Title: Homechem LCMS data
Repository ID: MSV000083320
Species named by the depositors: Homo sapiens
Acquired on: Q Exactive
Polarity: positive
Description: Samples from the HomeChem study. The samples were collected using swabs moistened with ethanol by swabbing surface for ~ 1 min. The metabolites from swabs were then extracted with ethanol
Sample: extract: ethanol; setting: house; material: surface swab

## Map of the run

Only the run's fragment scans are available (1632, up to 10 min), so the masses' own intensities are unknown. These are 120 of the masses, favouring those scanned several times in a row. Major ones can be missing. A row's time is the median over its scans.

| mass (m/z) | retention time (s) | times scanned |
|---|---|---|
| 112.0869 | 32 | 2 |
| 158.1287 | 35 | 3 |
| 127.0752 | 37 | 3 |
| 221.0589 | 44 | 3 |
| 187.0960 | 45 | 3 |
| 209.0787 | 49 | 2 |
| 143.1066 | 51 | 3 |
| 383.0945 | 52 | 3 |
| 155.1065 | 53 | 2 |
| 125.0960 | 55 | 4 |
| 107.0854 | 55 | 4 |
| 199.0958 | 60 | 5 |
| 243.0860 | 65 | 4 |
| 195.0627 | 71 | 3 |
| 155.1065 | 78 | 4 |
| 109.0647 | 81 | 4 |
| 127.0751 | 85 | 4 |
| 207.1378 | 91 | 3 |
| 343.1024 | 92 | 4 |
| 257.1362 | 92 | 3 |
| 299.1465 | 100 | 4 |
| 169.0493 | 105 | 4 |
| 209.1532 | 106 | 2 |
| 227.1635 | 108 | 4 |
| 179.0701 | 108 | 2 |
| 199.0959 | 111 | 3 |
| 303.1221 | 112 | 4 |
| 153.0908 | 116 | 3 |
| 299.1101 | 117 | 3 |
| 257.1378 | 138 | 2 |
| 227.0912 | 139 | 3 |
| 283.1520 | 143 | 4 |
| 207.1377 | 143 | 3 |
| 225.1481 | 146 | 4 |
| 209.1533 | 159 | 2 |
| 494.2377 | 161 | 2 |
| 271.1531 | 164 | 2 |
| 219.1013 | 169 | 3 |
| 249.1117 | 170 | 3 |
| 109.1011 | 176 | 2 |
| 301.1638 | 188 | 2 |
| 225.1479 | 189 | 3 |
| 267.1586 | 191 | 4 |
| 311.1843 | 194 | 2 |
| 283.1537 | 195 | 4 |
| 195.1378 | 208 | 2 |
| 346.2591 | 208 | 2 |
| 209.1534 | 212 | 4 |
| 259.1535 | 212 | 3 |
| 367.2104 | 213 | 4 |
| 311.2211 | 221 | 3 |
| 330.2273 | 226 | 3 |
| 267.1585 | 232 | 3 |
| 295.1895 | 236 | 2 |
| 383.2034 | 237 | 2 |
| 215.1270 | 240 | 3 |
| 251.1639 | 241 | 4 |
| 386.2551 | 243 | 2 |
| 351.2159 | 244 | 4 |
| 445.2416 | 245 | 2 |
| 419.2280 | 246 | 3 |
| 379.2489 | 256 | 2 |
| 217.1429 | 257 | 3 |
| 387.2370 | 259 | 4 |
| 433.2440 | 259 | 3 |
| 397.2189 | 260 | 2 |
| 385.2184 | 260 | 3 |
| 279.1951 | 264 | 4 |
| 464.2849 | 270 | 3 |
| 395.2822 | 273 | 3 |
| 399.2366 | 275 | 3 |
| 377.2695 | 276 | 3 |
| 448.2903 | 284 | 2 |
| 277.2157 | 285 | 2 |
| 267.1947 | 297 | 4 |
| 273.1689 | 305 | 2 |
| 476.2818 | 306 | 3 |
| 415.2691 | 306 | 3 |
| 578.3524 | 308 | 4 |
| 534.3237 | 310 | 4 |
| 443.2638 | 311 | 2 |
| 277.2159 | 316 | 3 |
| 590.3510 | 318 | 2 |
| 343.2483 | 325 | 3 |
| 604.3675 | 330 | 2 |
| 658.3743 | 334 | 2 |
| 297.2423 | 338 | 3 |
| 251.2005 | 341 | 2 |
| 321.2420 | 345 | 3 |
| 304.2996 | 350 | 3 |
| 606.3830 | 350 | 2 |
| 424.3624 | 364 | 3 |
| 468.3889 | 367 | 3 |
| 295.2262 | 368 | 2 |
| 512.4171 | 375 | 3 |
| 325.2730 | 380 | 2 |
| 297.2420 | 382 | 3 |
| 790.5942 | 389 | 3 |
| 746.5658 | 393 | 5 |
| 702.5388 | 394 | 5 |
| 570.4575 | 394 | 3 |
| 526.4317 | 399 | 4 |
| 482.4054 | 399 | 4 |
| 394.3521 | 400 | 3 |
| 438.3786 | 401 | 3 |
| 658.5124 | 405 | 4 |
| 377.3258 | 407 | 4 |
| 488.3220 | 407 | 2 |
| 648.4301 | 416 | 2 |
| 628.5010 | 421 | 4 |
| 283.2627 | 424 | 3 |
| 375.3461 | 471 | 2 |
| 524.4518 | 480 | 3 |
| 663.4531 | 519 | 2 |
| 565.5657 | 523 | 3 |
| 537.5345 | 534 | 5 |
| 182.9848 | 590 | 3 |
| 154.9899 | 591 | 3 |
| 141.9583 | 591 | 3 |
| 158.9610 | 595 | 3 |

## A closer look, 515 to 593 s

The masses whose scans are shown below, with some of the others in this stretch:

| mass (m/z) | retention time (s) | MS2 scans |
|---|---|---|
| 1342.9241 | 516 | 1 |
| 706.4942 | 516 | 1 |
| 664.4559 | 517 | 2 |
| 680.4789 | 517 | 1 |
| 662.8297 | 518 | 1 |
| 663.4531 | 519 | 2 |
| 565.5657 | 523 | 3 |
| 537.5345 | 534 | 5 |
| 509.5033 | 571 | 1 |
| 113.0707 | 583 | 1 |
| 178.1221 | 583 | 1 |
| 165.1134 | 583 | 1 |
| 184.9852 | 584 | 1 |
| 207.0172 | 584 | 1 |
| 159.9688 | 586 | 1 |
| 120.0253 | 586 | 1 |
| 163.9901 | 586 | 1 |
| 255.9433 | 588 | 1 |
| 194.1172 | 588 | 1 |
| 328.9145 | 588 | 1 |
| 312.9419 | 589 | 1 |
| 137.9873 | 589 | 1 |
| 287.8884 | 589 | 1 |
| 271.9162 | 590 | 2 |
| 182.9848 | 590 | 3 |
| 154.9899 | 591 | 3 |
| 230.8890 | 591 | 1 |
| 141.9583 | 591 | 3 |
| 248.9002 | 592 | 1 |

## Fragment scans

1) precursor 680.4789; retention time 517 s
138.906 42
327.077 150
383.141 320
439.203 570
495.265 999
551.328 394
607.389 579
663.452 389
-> [M+NH4]+ of C42H63O4P, probably Tris(2,4-di-tert-butylphenyl)phosphate, CC(C)(C)c1ccc(OP(=O)(Oc2ccc(C(C)(C)C)cc2C(C)(C)C)Oc2ccc(C(C)(C)C)cc2C(C)(C)C)c(C(C)(C)C)c1. Likely class: Organic phosphoric acids and derivatives.
Chance of each structure for C42H63O4P [M+NH4]+:
0.84 Tris(2,4-di-tert-butylphenyl)phosphate, CC(C)(C)c1ccc(OP(=O)(Oc2ccc(C(C)(C)C)cc2C(C)(C)C)Oc2ccc(C(C)(C)C)cc2C(C)(C)C)c(C(C)(C)C)c1
0.16 something else
Peak assignments:
m/z 327.077 C18H16O4P+
m/z 383.141 C22H24O4P+
m/z 439.203 C26H32O4P+
m/z 495.265 C30H40O4P+
m/z 551.328 C34H48O4P+
m/z 607.389 C38H56O4P+ (loss of C4H11N)
m/z 663.452 C42H64O4P+ (loss of NH3)

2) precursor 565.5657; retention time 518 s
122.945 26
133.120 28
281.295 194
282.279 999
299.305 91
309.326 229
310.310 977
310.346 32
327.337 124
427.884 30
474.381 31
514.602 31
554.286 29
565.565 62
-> Likely N-[2-(hexadecanoylamino)ethyl]octadecanamide, CCCCCCCCCCCCCCCCCC(=O)NCCNC(=O)CCCCCCCCCCCCCCC or a close isomer (C36H72N2O2, [M+H]+). Likely class: Fatty Acyls.
Peak assignments:
m/z 281.295 C18H37N2+
m/z 282.279 C18H36NO+
m/z 299.305 C18H39N2O+
m/z 309.326 C20H41N2+
m/z 310.310 C20H40NO+
m/z 327.337 C20H43N2O+
m/z 565.565 C36H73N2O2+ (precursor)

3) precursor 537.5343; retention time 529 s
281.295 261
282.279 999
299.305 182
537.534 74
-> Likely N-[2-(hexadecanoylamino)ethyl]hexadecanamide, CCCCCCCCCCCCCCCC(=O)NCCNC(=O)CCCCCCCCCCCCCCC or a close isomer (C34H68N2O2, [M+H]+). Likely class: Fatty Acyls.
Peak assignments:
m/z 281.295 C18H37N2+
m/z 282.279 C18H36NO+
m/z 299.305 C18H39N2O+
m/z 537.534 C34H69N2O2+ (precursor)

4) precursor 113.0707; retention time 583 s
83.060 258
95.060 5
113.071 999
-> C5H9N2O+; most likely C5H8N2O as [M+H]+. No structure assigned.
Peak assignments:
m/z 83.060 C4H7N2+ (loss of CH2O)
m/z 113.071 C5H9N2O+ (precursor)

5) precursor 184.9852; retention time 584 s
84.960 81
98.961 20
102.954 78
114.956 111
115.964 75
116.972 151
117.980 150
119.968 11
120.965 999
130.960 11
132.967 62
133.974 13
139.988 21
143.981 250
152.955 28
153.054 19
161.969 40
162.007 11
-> Reads as inorganic or metal-containing ion. This scan alone may not settle the call.

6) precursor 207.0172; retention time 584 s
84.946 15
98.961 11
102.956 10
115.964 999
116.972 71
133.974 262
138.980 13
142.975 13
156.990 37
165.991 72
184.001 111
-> Reads as inorganic or metal-containing ion. This scan alone may not settle the call.

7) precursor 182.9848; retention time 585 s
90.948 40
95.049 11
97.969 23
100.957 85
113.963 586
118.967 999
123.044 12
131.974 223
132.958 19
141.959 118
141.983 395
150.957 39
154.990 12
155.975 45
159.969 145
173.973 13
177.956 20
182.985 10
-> Reads as inorganic or metal-containing ion.

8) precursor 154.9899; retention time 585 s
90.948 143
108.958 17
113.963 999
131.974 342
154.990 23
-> Reads as inorganic or metal-containing ion.

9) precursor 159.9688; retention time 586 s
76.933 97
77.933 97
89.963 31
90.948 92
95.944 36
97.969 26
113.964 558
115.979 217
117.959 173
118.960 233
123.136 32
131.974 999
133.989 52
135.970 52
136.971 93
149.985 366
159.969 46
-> Reads as inorganic or metal-containing ion.

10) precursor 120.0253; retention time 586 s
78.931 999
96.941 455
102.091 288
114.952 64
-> Reads as inorganic or metal-containing ion.

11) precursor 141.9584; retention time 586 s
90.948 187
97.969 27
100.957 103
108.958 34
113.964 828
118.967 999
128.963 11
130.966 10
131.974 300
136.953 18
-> Reads as inorganic or metal-containing ion.

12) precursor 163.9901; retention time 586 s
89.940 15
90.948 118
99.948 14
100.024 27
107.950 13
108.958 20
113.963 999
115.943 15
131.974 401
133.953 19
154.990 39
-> Reads as inorganic or metal-containing ion.

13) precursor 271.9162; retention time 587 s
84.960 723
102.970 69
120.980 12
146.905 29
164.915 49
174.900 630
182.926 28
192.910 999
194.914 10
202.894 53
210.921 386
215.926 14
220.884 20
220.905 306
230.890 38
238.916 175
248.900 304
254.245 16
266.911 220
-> Reads as inorganic or metal-containing ion.

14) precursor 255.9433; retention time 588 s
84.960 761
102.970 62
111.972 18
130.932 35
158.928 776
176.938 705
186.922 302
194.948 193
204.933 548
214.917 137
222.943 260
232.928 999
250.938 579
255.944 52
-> Reads as inorganic or metal-containing ion.

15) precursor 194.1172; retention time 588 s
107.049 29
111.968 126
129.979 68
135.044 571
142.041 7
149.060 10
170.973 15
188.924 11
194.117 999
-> Tentatively (4-carboxyphenyl)methyl-trimethylazanium, C[N+](C)(C)Cc1ccc(C(=O)O)cc1 or a related isomer (C11H16NO2, [M]+).
Chance of each structure for C11H16NO2 [M]+:
0.47 (4-carboxyphenyl)methyl-trimethylazanium, C[N+](C)(C)Cc1ccc(C(=O)O)cc1
0.06 (3-carboxyphenyl)methyl-trimethylazanium, C[N+](C)(C)Cc1cccc(C(=O)O)c1
0.47 something else
Peak assignments:
m/z 107.049 C7H7O+ (loss of C4H9NO)
m/z 135.044 C8H7O2+ (loss of C3H9N)
m/z 194.117 C11H16NO2+ (precursor)

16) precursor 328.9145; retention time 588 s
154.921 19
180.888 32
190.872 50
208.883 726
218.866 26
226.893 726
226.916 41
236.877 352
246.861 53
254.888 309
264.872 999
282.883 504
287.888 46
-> Reads as inorganic or metal-containing ion.

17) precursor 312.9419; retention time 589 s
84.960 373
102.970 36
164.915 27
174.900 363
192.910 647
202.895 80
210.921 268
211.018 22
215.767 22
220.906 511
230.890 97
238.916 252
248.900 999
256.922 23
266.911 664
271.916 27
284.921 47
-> Reads as inorganic or metal-containing ion.

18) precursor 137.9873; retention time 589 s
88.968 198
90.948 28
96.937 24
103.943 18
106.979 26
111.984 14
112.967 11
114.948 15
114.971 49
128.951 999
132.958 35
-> Reads as inorganic or metal-containing ion.

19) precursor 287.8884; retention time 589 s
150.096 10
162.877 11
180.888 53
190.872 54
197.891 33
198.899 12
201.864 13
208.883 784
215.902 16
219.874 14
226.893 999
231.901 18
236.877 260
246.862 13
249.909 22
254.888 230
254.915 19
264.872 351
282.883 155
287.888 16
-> Reads as inorganic or metal-containing ion.

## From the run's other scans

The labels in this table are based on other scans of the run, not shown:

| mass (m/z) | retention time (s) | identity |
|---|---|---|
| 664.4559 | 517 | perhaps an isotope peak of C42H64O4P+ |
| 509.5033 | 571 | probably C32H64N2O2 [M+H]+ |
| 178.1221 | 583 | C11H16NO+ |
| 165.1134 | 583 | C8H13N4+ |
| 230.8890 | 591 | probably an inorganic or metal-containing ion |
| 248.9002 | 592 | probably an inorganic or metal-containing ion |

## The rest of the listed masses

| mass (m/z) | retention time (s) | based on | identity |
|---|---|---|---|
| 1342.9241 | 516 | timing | probably [2M+NH4]+ of the molecule that gives 680.4789 (likely Tris(2,4-di-tert-butylphenyl)phosphate), usually a lab contaminant |
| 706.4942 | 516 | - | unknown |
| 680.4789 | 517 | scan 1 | likely Tris(2,4-di-tert-butylphenyl)phosphate, C42H63O4P [M+NH4]+, usually a lab contaminant |
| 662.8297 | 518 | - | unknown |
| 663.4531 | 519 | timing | probably [M+H]+ of the molecule that gives 680.4789 (likely Tris(2,4-di-tert-butylphenyl)phosphate), usually a lab contaminant |
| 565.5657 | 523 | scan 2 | likely N-[2-(hexadecanoylamino)ethyl]octadecanamide or an isomer, C36H72N2O2 [M+H]+, usually a lab contaminant |
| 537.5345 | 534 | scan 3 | likely N-[2-(hexadecanoylamino)ethyl]hexadecanamide or an isomer, C34H68N2O2 [M+H]+, usually a lab contaminant |
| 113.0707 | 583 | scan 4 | probably C5H8N2O [M+H]+ |
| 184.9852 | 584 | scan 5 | probably an inorganic or metal-containing ion |
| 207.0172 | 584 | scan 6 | probably an inorganic or metal-containing ion |
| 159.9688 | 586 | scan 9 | probably an inorganic or metal-containing ion |
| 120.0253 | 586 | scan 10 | probably an inorganic or metal-containing ion |
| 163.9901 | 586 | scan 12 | probably an inorganic or metal-containing ion |
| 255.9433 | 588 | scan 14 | probably an inorganic or metal-containing ion |
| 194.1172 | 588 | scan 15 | tentatively (4-carboxyphenyl)methyl-trimethylazanium or an isomer, C11H16NO2 [M]+, usually a lab contaminant |
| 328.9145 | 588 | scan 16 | probably an inorganic or metal-containing ion |
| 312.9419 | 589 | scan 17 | probably an inorganic or metal-containing ion |
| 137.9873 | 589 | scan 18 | probably an inorganic or metal-containing ion |
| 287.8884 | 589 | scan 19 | probably an inorganic or metal-containing ion |
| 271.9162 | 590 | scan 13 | probably an inorganic or metal-containing ion |
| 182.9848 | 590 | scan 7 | probably an inorganic or metal-containing ion |
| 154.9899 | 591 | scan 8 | probably an inorganic or metal-containing ion |
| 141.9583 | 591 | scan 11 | probably an inorganic or metal-containing ion |

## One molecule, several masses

- At 517 s, 3 masses probably come from one molecule, likely Tris(2,4-di-tert-butylphenyl)phosphate (C42H63O4P), usually a lab contaminant: 680.4789 [M+NH4]+, 663.4531 [M+H]+ and 1342.9241 [2M+NH4]+.